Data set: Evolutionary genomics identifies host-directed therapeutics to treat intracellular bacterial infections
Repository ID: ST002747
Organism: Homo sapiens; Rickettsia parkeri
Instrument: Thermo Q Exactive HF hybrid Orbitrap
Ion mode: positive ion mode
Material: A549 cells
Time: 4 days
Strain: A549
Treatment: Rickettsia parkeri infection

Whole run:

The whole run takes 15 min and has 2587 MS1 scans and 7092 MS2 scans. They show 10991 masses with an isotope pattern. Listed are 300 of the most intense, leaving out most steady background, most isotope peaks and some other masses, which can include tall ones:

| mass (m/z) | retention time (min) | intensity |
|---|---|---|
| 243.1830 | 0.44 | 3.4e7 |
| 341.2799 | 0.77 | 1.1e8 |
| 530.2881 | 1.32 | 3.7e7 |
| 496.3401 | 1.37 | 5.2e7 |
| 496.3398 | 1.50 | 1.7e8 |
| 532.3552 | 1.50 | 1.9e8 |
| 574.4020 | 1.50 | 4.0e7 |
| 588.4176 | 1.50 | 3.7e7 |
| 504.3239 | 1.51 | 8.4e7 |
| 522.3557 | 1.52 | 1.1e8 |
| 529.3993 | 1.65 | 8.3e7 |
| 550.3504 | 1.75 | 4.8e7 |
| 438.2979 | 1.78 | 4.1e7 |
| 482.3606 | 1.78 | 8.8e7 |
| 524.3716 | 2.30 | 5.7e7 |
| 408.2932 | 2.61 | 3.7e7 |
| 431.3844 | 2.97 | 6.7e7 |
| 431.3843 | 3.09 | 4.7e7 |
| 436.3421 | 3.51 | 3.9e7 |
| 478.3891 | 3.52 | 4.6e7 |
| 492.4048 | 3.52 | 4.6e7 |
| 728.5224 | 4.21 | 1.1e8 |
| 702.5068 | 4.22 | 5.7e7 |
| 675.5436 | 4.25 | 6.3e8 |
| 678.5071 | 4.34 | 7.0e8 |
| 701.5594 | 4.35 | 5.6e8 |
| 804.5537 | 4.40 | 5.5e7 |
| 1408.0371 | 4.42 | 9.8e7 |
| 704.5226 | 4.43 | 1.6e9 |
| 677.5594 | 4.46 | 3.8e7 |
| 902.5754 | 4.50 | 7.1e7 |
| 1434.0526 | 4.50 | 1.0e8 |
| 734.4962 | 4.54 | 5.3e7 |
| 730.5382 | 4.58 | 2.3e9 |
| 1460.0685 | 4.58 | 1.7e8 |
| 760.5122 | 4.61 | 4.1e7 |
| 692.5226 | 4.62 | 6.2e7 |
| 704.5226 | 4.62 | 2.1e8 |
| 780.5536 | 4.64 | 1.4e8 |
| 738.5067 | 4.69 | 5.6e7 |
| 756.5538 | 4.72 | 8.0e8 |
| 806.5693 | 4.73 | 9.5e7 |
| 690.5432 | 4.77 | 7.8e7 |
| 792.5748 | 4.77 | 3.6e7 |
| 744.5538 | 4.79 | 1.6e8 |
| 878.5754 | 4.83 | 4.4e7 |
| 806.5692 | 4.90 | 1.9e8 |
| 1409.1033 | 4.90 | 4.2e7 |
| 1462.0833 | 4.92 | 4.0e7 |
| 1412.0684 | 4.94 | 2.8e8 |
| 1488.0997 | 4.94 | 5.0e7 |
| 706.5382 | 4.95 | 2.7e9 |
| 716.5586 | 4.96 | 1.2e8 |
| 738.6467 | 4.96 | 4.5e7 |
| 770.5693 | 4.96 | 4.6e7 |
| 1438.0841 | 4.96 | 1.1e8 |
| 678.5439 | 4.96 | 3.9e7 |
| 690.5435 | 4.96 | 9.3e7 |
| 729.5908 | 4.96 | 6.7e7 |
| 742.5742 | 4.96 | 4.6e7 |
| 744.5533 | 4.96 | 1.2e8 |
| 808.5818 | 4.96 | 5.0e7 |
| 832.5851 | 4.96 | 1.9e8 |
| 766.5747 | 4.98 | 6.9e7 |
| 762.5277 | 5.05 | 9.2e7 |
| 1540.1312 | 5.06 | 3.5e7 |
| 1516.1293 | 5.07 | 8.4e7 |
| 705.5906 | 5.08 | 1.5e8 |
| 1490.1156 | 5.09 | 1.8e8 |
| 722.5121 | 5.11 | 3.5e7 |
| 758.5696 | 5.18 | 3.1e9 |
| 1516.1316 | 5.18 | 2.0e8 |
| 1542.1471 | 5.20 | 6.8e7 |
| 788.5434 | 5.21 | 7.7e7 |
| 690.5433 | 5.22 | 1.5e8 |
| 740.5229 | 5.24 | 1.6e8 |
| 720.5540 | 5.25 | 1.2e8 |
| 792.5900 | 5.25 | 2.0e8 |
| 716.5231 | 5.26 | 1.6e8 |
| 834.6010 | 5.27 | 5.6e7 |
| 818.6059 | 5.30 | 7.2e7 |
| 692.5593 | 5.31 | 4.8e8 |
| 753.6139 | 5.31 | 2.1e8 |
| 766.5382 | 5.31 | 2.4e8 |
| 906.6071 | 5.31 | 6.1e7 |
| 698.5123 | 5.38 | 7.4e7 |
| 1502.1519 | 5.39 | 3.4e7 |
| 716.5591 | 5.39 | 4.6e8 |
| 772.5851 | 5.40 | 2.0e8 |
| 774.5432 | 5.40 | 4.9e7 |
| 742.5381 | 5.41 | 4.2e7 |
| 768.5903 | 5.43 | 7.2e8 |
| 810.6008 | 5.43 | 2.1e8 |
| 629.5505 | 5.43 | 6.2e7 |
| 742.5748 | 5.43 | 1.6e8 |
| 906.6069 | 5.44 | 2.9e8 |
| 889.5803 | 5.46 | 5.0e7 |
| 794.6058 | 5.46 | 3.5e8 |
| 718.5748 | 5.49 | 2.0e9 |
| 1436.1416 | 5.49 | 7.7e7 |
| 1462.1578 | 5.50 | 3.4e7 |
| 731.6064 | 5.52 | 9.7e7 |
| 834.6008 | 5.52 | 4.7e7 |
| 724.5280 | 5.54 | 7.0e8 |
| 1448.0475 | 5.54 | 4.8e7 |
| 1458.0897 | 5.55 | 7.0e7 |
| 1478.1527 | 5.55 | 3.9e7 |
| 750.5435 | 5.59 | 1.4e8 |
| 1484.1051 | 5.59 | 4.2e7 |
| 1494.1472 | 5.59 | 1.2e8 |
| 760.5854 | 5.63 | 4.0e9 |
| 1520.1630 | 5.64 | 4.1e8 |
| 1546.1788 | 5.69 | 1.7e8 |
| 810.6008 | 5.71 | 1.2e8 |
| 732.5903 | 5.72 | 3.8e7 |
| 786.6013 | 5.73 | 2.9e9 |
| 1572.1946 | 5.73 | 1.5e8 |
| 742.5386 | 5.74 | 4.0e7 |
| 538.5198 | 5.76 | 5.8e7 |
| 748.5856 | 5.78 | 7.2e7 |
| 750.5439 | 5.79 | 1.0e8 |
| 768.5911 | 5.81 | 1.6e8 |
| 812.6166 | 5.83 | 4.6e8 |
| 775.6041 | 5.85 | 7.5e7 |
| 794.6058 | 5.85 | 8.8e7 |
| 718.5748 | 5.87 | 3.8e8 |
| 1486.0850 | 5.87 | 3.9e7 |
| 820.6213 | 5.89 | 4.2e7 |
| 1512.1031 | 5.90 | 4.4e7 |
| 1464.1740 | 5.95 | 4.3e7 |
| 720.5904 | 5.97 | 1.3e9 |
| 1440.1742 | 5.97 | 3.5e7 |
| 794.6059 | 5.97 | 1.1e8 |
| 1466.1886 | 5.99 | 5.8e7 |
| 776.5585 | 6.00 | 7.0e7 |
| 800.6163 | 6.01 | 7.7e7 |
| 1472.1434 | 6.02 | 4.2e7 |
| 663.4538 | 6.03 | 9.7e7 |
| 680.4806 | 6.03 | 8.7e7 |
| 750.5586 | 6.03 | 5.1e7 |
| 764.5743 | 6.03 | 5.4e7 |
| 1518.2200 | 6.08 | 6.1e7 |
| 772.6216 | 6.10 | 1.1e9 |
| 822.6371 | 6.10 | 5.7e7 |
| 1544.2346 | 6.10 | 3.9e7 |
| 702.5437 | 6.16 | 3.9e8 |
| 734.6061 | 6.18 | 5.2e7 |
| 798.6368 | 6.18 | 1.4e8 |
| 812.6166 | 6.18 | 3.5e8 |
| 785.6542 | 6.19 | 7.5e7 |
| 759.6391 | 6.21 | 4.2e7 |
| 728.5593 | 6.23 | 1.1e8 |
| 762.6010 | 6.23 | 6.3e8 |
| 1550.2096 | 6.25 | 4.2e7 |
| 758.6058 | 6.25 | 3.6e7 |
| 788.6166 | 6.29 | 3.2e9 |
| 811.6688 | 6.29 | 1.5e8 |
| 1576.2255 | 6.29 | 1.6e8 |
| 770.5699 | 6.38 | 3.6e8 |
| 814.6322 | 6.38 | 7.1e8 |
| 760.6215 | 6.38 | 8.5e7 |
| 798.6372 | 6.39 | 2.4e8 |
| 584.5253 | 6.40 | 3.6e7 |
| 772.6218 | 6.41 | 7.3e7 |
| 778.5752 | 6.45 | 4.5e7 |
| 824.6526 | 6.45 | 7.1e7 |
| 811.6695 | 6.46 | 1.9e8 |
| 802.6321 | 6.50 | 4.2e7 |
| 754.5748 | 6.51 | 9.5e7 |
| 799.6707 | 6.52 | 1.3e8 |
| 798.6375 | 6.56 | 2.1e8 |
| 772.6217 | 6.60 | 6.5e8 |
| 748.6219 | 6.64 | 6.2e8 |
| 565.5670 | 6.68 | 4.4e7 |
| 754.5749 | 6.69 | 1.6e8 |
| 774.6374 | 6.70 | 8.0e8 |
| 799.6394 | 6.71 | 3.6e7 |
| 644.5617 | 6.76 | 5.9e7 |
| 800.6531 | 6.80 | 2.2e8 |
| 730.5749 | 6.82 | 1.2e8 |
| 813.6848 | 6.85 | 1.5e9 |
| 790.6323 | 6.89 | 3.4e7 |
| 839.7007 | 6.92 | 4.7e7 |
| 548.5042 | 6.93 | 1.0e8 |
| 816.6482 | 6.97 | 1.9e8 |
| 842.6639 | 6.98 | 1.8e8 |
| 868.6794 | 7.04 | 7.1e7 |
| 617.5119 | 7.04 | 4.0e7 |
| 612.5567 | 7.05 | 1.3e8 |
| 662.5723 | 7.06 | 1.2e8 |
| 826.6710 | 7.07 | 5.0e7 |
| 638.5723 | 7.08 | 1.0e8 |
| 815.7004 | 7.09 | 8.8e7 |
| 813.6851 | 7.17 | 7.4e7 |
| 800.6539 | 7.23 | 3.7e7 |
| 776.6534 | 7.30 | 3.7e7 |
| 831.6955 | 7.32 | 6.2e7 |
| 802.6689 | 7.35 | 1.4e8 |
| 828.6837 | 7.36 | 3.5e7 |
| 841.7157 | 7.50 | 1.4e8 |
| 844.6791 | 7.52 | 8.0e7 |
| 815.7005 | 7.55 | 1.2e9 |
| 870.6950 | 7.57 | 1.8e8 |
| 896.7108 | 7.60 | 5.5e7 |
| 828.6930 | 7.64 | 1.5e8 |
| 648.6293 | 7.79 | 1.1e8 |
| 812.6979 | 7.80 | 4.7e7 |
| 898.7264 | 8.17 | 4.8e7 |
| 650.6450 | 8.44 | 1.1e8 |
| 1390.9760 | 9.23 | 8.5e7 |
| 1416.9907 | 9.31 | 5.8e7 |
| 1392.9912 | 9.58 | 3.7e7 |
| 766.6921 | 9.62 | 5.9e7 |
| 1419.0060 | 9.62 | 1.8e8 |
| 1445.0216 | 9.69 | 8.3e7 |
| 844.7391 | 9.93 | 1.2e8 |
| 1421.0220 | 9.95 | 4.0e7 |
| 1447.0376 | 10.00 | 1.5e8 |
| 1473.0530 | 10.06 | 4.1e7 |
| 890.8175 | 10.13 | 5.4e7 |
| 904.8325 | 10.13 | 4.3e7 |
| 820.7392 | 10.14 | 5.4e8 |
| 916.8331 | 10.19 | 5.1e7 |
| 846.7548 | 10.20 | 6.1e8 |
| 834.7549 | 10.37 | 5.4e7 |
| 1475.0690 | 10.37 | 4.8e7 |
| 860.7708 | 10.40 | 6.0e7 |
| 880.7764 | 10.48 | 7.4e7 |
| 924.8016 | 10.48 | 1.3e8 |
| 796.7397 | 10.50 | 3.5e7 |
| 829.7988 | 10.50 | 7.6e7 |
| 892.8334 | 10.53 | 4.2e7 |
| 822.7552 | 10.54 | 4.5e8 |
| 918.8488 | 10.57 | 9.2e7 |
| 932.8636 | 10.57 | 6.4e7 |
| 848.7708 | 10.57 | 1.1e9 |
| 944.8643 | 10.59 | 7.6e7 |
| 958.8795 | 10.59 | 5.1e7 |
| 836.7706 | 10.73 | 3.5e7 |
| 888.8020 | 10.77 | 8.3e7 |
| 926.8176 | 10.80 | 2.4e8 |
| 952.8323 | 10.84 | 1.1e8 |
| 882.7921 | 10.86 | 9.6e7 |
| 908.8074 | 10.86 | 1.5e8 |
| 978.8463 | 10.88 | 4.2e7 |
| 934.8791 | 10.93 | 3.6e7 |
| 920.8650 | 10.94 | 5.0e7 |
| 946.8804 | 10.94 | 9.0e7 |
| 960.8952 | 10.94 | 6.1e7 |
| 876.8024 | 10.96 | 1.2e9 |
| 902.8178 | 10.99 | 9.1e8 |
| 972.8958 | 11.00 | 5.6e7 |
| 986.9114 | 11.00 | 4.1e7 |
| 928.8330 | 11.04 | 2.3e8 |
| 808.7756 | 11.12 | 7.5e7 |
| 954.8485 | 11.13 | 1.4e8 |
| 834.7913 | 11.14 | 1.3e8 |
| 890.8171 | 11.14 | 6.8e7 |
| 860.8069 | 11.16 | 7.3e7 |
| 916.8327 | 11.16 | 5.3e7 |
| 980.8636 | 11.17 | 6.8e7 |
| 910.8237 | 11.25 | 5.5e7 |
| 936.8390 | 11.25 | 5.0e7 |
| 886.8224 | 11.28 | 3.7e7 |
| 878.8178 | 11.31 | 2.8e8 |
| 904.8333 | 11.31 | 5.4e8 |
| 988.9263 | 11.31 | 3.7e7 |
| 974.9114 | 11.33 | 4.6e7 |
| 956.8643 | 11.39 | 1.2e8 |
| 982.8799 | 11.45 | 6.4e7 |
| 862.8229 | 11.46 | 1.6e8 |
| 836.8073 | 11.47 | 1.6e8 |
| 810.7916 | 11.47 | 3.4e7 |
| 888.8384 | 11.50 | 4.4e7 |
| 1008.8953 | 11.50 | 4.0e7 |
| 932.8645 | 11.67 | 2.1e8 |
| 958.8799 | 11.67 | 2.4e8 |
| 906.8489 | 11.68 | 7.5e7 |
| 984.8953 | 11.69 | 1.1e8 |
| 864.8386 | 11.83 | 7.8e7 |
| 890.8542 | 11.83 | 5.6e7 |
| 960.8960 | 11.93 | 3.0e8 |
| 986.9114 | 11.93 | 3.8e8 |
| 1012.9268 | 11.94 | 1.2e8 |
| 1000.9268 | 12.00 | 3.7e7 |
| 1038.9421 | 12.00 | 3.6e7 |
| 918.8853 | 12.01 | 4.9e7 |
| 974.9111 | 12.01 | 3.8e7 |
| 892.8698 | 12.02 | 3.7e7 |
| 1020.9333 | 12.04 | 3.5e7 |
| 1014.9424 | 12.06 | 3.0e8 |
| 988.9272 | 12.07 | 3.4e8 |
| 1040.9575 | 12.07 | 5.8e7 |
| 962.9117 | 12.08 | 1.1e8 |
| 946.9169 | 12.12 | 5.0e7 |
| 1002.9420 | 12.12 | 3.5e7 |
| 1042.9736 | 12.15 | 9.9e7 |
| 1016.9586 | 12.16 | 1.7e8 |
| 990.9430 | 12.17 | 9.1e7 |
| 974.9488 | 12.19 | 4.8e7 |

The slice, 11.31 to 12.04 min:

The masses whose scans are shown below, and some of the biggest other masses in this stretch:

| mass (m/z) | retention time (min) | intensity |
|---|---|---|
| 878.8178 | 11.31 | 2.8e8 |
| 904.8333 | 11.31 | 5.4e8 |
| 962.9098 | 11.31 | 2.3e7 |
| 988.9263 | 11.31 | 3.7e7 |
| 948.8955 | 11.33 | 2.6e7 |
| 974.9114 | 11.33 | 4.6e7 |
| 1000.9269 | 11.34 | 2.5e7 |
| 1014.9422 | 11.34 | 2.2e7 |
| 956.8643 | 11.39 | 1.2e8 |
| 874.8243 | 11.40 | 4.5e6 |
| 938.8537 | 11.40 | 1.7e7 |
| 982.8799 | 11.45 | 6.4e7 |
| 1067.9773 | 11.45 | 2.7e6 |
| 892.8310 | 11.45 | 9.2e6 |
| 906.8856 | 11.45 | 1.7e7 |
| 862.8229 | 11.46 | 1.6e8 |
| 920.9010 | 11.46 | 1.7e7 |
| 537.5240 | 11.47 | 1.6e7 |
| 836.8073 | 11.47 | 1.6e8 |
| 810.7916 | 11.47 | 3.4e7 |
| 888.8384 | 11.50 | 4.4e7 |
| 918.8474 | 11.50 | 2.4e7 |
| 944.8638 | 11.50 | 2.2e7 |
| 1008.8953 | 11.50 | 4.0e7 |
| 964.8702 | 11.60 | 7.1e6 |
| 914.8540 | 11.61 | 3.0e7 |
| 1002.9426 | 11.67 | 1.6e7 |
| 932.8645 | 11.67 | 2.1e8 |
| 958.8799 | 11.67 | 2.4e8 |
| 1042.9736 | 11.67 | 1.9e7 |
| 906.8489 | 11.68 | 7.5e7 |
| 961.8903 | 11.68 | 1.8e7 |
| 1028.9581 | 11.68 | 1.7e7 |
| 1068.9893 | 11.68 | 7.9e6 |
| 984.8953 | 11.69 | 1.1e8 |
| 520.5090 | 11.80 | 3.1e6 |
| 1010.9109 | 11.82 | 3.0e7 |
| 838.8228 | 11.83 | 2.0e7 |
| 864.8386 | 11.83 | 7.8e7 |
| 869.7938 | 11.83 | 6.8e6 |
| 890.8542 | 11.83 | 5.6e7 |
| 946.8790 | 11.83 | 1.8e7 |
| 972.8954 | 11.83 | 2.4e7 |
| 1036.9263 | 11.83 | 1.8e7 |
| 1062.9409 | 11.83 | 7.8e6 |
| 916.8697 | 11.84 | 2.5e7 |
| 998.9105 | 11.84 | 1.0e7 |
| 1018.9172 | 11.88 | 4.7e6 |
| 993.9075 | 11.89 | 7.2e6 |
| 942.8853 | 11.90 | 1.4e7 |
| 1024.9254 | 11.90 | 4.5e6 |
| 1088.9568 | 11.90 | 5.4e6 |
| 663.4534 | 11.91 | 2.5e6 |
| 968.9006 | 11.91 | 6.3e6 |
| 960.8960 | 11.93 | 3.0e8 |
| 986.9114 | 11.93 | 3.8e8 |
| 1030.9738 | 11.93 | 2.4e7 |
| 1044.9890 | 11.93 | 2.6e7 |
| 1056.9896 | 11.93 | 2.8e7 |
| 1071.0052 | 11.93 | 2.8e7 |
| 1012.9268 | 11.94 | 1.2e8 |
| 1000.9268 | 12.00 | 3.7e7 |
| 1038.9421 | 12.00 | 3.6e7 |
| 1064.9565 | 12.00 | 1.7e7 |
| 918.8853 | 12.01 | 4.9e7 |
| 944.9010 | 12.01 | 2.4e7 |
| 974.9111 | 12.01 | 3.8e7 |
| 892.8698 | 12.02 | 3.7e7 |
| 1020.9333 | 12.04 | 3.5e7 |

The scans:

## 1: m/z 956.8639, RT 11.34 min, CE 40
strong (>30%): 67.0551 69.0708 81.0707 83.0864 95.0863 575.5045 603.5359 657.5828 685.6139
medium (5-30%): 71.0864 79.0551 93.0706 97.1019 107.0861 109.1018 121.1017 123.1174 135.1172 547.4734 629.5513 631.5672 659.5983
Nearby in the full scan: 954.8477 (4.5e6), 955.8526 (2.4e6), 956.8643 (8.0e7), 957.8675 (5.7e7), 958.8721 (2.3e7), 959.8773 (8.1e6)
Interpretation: [M+NH4]+ of TG 58:4, C61H110O6 (rule-based lipid annotation).
Fragment ions:
135.1172 C10H15+
123.1174 C9H15+
121.1017 C9H13+
109.1018 C8H13+
107.0861 C8H11+
97.1019 C7H13+
95.0863 C7H11+
93.0706 C7H9+
83.0864 C6H11+
81.0707 C6H9+
79.0551 C6H7+
71.0864 C5H11+
69.0708 C5H9+
67.0551 C5H7+

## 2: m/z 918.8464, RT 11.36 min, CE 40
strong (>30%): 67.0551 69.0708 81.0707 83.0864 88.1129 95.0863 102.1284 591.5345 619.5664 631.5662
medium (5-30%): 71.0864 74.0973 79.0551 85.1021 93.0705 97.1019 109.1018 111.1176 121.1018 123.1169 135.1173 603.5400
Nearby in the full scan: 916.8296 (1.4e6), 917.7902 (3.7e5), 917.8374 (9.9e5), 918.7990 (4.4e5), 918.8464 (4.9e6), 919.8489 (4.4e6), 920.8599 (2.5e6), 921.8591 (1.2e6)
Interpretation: Composition C58H112NO6+; not identified further.
Fragment ions:
603.5400 C39H71O4+
135.1173 C10H15+
123.1169 C9H15+
121.1018 C9H13+
111.1176 C8H15+
109.1018 C8H13+
97.1019 C7H13+
95.0863 C7H11+
93.0705 C7H9+
85.1021 C6H13+
83.0864 C6H11+
81.0707 C6H9+
79.0551 C6H7+
71.0864 C5H11+
69.0708 C5H9+
67.0551 C5H7+

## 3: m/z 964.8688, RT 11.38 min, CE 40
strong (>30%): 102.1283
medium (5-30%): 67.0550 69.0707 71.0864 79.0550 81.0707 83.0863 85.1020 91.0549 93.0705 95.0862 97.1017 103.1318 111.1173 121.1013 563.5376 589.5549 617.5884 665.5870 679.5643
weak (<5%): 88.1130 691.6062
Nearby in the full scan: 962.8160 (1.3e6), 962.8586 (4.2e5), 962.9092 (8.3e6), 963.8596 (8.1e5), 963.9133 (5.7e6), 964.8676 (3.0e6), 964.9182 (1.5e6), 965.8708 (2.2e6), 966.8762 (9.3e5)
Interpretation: Composition C63H114NO5+; not identified further. Another ion of the same compound would help confirm this.
Fragment ions:
691.6062 C47H79O3+
121.1013 C9H13+
111.1173 C8H15+
102.1283 C6H16N+
97.1017 C7H13+
95.0862 C7H11+
93.0705 C7H9+
91.0549 C7H7+
88.1130 C5H14N+
85.1020 C6H13+
83.0863 C6H11+
81.0707 C6H9+
79.0550 C6H7+
71.0864 C5H11+
69.0707 C5H9+
67.0550 C5H7+

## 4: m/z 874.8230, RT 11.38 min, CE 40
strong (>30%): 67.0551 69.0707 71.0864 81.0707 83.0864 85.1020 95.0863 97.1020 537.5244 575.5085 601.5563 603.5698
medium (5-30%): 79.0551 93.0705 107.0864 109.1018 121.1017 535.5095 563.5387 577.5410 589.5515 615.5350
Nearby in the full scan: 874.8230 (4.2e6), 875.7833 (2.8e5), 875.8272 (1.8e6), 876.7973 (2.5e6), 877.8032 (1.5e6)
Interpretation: Composition C56H108NO5+; not identified further. Another ion of the same compound would help confirm this.
Fragment ions:
575.5085 C37H67O4+
121.1017 C9H13+
109.1018 C8H13+
107.0864 C8H11+
97.1020 C7H13+
95.0863 C7H11+
93.0705 C7H9+
85.1020 C6H13+
83.0864 C6H11+
81.0707 C6H9+
79.0551 C6H7+
71.0864 C5H11+
69.0707 C5H9+
67.0551 C5H7+

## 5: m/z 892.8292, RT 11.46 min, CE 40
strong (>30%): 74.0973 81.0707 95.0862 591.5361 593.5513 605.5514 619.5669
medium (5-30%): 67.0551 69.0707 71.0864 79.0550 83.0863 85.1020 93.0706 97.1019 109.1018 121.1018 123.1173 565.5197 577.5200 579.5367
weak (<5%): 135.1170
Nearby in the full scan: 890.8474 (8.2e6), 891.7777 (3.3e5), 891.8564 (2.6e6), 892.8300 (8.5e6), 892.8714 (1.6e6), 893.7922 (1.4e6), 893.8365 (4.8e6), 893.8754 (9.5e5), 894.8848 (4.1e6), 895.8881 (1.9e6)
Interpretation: Composition C56H110NO6+; not identified further.
Fragment ions:
579.5367 C37H71O4+
135.1170 C10H15+
123.1173 C9H15+
121.1018 C9H13+
109.1018 C8H13+
97.1019 C7H13+
95.0862 C7H11+
93.0706 C7H9+
85.1020 C6H13+
83.0863 C6H11+
81.0707 C6H9+
79.0550 C6H7+
71.0864 C5H11+
69.0707 C5H9+
67.0551 C5H7+

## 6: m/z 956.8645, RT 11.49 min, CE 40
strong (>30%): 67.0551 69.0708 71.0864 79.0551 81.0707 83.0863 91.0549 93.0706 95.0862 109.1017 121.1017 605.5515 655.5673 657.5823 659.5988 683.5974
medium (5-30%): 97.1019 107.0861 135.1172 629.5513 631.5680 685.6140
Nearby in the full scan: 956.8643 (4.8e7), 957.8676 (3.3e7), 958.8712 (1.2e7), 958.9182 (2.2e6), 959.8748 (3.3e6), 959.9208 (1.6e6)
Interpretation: triacylglycerol; TG 58:4; C61H110O6; [M+NH4]+. Only the total of carbons and double bonds is known.
Fragment ions:
631.5680 C41H75O4+
135.1172 C10H15+
121.1017 C9H13+
109.1017 C8H13+
107.0861 C8H11+
97.1019 C7H13+
95.0862 C7H11+
93.0706 C7H9+
91.0549 C7H7+
83.0863 C6H11+
81.0707 C6H9+
79.0551 C6H7+
71.0864 C5H11+
69.0708 C5H9+
67.0551 C5H7+

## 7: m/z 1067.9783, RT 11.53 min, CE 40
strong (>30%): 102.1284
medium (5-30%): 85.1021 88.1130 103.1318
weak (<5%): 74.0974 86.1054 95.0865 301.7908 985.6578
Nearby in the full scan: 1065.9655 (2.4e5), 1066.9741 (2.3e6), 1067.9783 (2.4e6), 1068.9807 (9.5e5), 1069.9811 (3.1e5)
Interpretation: Low-mass fragments fit 102.1284 C6H16N+, 88.1130 C5H14N+, 85.1021 C6H13+.

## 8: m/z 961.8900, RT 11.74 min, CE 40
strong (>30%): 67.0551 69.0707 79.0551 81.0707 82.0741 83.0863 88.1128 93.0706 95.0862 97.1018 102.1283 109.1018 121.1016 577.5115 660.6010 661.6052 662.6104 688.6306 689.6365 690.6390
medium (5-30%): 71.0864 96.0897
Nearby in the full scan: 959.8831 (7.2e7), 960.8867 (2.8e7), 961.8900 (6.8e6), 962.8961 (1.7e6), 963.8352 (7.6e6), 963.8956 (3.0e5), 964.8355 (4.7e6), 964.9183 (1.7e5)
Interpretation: Ion formula probably C60H117N2O6+. Another ion of the same compound would help confirm this.
Fragment ions:
689.6365 C44H83NO4+•
688.6306 C44H82NO4+
662.6104 C42H80NO4+
661.6052 C42H79NO4+•
577.5115 C36H67NO4+•
121.1016 C9H13+
109.1018 C8H13+
102.1283 C6H16N+
97.1018 C7H13+
95.0862 C7H11+
93.0706 C7H9+
88.1128 C5H14N+
83.0863 C6H11+
81.0707 C6H9+
79.0551 C6H7+
71.0864 C5H11+
69.0707 C5H9+
67.0551 C5H7+

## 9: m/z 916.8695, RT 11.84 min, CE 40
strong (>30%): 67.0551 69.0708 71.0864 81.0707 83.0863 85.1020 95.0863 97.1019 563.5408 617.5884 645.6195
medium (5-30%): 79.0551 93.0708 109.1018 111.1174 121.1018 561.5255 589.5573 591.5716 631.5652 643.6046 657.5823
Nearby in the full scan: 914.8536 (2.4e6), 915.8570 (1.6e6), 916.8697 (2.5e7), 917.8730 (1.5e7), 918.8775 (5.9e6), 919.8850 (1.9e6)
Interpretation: C59H110O5, [M+NH4]+: TG O-56:3 or an isomer (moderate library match).
Fragment ions:
121.1018 C9H13+
111.1174 C8H15+
97.1019 C7H13+
85.1020 C6H13+
83.0863 C6H11+
81.0707 C6H9+
71.0864 C5H11+

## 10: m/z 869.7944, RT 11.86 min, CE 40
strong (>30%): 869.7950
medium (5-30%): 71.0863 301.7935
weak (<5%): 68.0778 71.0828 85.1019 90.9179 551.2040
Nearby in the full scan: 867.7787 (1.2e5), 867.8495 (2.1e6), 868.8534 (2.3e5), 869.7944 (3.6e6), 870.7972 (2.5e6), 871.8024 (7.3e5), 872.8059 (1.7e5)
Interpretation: Ion formula probably C55H106NaO5+. Another ion of the same compound would help confirm this.

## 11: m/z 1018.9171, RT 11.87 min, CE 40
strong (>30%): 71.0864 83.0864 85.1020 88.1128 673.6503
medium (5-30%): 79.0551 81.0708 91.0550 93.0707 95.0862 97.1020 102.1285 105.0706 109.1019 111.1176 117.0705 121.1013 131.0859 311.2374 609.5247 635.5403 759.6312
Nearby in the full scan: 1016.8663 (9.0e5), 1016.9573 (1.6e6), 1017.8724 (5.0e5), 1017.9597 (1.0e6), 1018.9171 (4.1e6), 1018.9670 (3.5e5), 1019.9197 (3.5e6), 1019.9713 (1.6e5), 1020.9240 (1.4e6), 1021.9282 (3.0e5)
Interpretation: Ion formula probably C67H120NO5+.
Fragment ions:
131.0859 C10H11+
121.1013 C9H13+
117.0705 C9H9+
111.1176 C8H15+
109.1019 C8H13+
105.0706 C8H9+
97.1020 C7H13+
95.0862 C7H11+
93.0707 C7H9+
91.0550 C7H7+
85.1020 C6H13+
83.0864 C6H11+
81.0708 C6H9+
79.0551 C6H7+
71.0864 C5H11+

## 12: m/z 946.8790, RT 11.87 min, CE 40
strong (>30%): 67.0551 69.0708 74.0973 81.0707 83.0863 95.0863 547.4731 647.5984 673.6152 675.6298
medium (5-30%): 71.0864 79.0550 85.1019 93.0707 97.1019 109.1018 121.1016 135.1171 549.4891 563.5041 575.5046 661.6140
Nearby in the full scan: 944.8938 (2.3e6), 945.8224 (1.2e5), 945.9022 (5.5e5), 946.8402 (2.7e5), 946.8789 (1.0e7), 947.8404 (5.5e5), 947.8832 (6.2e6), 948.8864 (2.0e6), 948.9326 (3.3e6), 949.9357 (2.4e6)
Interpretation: Composition C60H116NO6+; not identified further.
Fragment ions:
673.6152 C44H81O4+
135.1171 C10H15+
121.1016 C9H13+
109.1018 C8H13+
97.1019 C7H13+
95.0863 C7H11+
93.0707 C7H9+
85.1019 C6H13+
83.0863 C6H11+
81.0707 C6H9+
79.0550 C6H7+
71.0864 C5H11+
69.0708 C5H9+
67.0551 C5H7+

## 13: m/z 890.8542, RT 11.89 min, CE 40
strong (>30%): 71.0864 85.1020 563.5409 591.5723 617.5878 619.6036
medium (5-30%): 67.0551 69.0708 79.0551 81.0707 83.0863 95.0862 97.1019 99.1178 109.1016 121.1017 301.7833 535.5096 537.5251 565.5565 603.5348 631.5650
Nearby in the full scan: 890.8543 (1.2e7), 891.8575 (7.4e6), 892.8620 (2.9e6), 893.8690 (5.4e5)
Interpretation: Ion formula probably C57H112NO5+.

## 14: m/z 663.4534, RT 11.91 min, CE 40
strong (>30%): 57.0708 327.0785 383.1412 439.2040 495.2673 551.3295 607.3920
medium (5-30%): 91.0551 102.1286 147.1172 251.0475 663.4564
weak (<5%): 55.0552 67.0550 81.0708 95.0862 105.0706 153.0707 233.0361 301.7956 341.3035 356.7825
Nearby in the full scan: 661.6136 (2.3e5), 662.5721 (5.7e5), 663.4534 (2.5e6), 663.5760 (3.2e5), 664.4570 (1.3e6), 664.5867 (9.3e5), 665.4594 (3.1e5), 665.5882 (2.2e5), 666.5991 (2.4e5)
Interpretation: Tentative formulas, best first: C44H59N2O3+, score 0.11. Low-mass fragments fit 102.1286 C6H16N+, 91.0551 C7H7+, 57.0708 C4H9+.

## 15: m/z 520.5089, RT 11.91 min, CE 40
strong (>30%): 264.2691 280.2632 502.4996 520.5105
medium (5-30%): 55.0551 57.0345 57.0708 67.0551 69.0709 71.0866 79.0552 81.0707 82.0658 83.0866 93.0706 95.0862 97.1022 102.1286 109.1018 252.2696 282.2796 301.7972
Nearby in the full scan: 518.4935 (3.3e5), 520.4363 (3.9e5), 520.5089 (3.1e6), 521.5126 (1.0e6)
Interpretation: Composition C34H66NO2+; not identified further.
Fragment ions:
520.5105 C34H66NO2+ precursor
252.2696 C17H34N+
109.1018 C8H13+
102.1286 C6H16N+
97.1022 C7H13+
95.0862 C7H11+
93.0706 C7H9+
83.0866 C6H11+
82.0658 C5H8N+
81.0707 C6H9+
79.0552 C6H7+
71.0866 C5H11+
69.0709 C5H9+
67.0551 C5H7+
57.0708 C4H9+
57.0345 C3H5O+
55.0551 C4H7+

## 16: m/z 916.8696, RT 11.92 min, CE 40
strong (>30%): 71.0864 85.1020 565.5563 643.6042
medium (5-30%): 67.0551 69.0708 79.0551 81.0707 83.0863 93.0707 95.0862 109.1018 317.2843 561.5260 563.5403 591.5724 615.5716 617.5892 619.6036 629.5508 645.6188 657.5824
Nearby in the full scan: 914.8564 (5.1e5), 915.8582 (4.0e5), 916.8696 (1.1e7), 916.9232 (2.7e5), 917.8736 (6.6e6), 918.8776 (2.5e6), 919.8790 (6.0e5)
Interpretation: Composition C59H114NO5+; not identified further.
Fragment ions:
617.5892 C41H77O3+
561.5260 C37H69O3+
109.1018 C8H13+
95.0862 C7H11+
93.0707 C7H9+
85.1020 C6H13+
83.0863 C6H11+
81.0707 C6H9+
79.0551 C6H7+
71.0864 C5H11+
69.0708 C5H9+
67.0551 C5H7+

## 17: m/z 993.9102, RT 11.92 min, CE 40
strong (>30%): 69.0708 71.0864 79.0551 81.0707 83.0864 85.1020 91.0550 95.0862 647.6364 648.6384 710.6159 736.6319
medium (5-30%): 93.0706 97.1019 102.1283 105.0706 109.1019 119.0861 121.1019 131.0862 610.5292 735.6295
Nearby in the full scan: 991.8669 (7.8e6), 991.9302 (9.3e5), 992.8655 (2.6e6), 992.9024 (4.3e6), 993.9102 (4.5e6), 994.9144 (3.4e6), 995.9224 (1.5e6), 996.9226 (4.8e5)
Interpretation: Low-mass fragments fit 131.0862 C10H11+, 121.1019 C9H13+, 119.0861 C9H11+, 109.1019 C8H13+, 105.0706 C8H9+, 102.1283 C6H16N+, 97.1019 C7H13+, 95.0862 C7H11+, 93.0706 C7H9+, 91.0550 C7H7+, 85.1020 C6H13+, 83.0864 C6H11+, 81.0707 C6H9+, 79.0551 C6H7+, 71.0864 C5H11+, 69.0708 C5H9+.

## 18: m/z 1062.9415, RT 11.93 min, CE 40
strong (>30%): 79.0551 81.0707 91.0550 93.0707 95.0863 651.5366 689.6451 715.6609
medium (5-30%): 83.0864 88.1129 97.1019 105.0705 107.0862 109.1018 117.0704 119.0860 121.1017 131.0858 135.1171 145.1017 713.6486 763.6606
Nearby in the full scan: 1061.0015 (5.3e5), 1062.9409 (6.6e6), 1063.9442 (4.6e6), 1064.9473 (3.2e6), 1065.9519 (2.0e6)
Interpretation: Composition C69H124NO6+; not identified further.
Fragment ions:
713.6486 C47H85O4+
145.1017 C11H13+
135.1171 C10H15+
131.0858 C10H11+
121.1017 C9H13+
119.0860 C9H11+
117.0704 C9H9+
109.1018 C8H13+
107.0862 C8H11+
105.0705 C8H9+
97.1019 C7H13+
95.0863 C7H11+
93.0707 C7H9+
91.0550 C7H7+
83.0864 C6H11+
81.0707 C6H9+
79.0551 C6H7+

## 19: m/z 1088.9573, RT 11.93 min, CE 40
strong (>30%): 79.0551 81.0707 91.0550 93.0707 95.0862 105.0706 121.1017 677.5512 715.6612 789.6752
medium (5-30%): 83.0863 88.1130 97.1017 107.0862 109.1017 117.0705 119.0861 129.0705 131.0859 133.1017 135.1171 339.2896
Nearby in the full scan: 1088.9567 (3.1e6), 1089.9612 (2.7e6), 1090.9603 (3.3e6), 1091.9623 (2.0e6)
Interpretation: Ion formula probably C71H126NO6+.
Fragment ions:
135.1171 C10H15+
133.1017 C10H13+
131.0859 C10H11+
129.0705 C10H9+
121.1017 C9H13+
119.0861 C9H11+
117.0705 C9H9+
109.1017 C8H13+
107.0862 C8H11+
105.0706 C8H9+
97.1017 C7H13+
95.0862 C7H11+
93.0707 C7H9+
91.0550 C7H7+
83.0863 C6H11+
81.0707 C6H9+
79.0551 C6H7+

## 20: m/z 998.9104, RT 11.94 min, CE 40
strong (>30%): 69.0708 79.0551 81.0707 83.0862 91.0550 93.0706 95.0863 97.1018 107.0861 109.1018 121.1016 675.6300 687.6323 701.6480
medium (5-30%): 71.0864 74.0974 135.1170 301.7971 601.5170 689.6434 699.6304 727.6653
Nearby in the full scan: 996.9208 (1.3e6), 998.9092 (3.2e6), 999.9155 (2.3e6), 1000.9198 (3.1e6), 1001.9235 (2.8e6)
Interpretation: Ion formula probably C64H120NO6+.
Fragment ions:
727.6653 C48H87O4+
701.6480 C46H85O4+
687.6323 C45H83O4+
135.1170 C10H15+
121.1016 C9H13+
109.1018 C8H13+
107.0861 C8H11+
97.1018 C7H13+
95.0863 C7H11+
93.0706 C7H9+
91.0550 C7H7+
83.0862 C6H11+
81.0707 C6H9+
79.0551 C6H7+
71.0864 C5H11+
69.0708 C5H9+

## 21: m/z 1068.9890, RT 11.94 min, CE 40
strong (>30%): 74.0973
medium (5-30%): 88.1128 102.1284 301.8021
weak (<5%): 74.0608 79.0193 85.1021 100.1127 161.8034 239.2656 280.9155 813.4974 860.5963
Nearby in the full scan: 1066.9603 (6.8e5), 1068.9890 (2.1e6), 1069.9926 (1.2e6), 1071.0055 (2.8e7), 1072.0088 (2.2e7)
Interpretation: Ion formula probably C69H130NO6+.

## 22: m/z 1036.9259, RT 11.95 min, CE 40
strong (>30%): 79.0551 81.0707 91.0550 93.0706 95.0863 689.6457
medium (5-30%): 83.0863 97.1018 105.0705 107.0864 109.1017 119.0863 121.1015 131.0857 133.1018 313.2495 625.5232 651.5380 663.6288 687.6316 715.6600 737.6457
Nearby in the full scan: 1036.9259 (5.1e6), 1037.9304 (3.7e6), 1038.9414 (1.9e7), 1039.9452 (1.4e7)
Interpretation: Composition C67H122NO6+; not identified further. Likely class: Glycerolipids.
Fragment ions:
687.6316 C45H83O4+
651.5380 C43H71O4+
625.5232 C41H69O4+
133.1018 C10H13+
131.0857 C10H11+
121.1015 C9H13+
119.0863 C9H11+
109.1017 C8H13+
107.0864 C8H11+
105.0705 C8H9+
97.1018 C7H13+
95.0863 C7H11+
93.0706 C7H9+
91.0550 C7H7+
83.0863 C6H11+
81.0707 C6H9+
79.0551 C6H7+

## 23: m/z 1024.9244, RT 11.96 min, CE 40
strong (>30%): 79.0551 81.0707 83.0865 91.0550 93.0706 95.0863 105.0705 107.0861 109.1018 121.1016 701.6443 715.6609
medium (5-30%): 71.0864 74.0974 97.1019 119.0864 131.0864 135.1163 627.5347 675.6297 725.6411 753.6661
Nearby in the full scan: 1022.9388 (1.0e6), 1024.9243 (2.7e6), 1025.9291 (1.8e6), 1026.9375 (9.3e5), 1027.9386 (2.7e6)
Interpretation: Ion formula probably C66H122NO6+.
Fragment ions:
753.6661 C49H87NO4+•
131.0864 C10H11+
121.1016 C9H13+
119.0864 C9H11+
109.1018 C8H13+
107.0861 C8H11+
105.0705 C8H9+
97.1019 C7H13+
95.0863 C7H11+
93.0706 C7H9+
91.0550 C7H7+
83.0865 C6H11+
81.0707 C6H9+
79.0551 C6H7+
71.0864 C5H11+

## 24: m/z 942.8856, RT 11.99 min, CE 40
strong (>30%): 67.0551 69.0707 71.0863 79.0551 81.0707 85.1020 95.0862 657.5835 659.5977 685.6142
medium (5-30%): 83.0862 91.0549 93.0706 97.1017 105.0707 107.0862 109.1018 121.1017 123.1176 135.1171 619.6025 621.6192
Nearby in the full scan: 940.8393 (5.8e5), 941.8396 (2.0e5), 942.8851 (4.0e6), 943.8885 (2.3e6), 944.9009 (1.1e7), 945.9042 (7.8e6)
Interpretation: Ion formula probably C61H116NO5+.
Fragment ions:
135.1171 C10H15+
123.1176 C9H15+
121.1017 C9H13+
109.1018 C8H13+
107.0862 C8H11+
105.0707 C8H9+
97.1017 C7H13+
95.0862 C7H11+
93.0706 C7H9+
91.0549 C7H7+
85.1020 C6H13+
83.0862 C6H11+
81.0707 C6H9+
79.0551 C6H7+
71.0863 C5H11+
69.0707 C5H9+
67.0551 C5H7+

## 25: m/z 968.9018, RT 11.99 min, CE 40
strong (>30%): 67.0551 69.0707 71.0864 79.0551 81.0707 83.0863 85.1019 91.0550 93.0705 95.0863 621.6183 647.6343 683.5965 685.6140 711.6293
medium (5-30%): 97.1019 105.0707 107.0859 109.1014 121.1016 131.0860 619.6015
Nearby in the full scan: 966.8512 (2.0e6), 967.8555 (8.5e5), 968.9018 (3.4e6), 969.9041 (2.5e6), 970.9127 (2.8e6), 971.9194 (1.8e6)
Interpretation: Low-mass fragments fit 131.0860 C10H11+, 121.1016 C9H13+, 109.1014 C8H13+, 107.0859 C8H11+, 105.0707 C8H9+, 97.1019 C7H13+, 95.0863 C7H11+, 93.0705 C7H9+, 91.0550 C7H7+, 85.1019 C6H13+, 83.0863 C6H11+, 81.0707 C6H9+, 79.0551 C6H7+, 71.0864 C5H11+, 69.0707 C5H9+, 67.0551 C5H7+.

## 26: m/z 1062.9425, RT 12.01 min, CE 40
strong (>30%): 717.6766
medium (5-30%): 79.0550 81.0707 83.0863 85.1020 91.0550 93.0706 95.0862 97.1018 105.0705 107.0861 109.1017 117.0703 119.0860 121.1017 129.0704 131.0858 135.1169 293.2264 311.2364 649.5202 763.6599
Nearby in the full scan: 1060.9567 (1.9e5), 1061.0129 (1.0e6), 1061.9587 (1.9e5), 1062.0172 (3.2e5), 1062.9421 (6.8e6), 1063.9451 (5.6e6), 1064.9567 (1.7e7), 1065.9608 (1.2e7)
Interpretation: Composition C69H124NO6+; not identified further.

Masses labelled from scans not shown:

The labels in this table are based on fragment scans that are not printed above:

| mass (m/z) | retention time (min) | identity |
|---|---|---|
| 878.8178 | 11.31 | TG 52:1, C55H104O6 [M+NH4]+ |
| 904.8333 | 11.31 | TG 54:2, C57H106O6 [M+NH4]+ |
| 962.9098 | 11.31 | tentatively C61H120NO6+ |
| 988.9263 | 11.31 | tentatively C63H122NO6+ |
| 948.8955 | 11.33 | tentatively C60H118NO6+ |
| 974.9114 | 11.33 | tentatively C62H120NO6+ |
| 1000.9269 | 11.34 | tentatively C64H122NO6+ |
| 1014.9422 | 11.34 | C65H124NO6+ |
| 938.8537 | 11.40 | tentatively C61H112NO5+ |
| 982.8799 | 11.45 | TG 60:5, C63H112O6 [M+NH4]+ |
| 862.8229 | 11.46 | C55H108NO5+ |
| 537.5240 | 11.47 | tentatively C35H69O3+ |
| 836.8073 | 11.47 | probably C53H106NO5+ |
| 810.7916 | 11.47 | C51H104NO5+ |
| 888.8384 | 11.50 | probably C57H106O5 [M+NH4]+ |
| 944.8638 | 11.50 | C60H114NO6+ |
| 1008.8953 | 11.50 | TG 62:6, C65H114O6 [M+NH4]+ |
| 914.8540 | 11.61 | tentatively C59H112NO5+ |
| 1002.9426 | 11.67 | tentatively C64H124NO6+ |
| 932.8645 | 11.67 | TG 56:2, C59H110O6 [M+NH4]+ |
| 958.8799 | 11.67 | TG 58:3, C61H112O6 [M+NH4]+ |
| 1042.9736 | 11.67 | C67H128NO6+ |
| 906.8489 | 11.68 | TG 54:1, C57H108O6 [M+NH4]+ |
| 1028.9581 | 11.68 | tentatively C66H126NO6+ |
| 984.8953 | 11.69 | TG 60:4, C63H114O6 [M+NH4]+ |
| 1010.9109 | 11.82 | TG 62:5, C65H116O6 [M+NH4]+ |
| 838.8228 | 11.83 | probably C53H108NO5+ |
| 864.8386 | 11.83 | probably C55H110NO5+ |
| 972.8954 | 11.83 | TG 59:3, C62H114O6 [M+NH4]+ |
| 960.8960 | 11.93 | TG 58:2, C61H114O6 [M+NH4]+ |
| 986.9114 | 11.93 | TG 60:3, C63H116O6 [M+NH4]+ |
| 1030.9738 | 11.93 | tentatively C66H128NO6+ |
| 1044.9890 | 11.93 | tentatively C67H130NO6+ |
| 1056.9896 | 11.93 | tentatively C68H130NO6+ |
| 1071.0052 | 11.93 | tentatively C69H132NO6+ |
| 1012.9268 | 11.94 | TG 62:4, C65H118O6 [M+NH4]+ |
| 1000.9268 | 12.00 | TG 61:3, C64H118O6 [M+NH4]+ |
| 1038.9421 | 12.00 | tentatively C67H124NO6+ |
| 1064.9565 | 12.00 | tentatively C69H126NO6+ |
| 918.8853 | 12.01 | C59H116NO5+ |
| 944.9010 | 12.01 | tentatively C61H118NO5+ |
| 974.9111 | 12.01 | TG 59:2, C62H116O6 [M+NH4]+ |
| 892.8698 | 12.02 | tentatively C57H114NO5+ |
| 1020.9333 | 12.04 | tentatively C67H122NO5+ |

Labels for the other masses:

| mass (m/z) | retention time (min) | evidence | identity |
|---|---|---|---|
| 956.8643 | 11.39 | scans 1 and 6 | TG 58:4, C61H110O6 [M+NH4]+ |
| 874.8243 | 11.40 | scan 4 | probably C56H108NO5+ |
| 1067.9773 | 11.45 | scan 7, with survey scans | probably an isotope peak of 1066.9738 |
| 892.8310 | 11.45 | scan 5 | C56H110NO6+ |
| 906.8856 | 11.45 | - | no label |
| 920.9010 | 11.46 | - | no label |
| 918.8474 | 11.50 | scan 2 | C58H112NO6+ |
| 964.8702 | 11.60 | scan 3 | probably C63H114NO5+ |
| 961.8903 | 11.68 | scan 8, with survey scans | probably an isotope peak of 958.8799, and not the ion that its scan alone suggests |
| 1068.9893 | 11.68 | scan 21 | tentatively C69H130NO6+ |
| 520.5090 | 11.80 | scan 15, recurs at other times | C34H66NO2+ (perhaps background, or a peak's tail) |
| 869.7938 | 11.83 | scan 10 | tentatively C55H106NaO5+ |
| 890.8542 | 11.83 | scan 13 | tentatively C57H112NO5+ |
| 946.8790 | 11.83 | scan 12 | C60H116NO6+ |
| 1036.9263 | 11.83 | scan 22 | C67H122NO6+ |
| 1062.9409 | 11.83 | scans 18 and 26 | C69H124NO6+ |
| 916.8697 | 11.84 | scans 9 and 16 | tentatively TG O-56:3 or an isomer, C59H110O5 [M+NH4]+ |
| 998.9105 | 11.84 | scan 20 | tentatively C64H120NO6+ |
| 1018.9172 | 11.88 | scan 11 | tentatively C67H120NO5+ |
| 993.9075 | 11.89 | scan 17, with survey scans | probably an isotope peak of 992.9033 |
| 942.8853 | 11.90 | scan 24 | tentatively C61H116NO5+ |
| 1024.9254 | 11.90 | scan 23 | tentatively C66H122NO6+ |
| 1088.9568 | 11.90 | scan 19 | tentatively C71H126NO6+ |
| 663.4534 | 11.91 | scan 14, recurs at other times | no label (perhaps background, or a peak's tail) |
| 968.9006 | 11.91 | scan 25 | no label |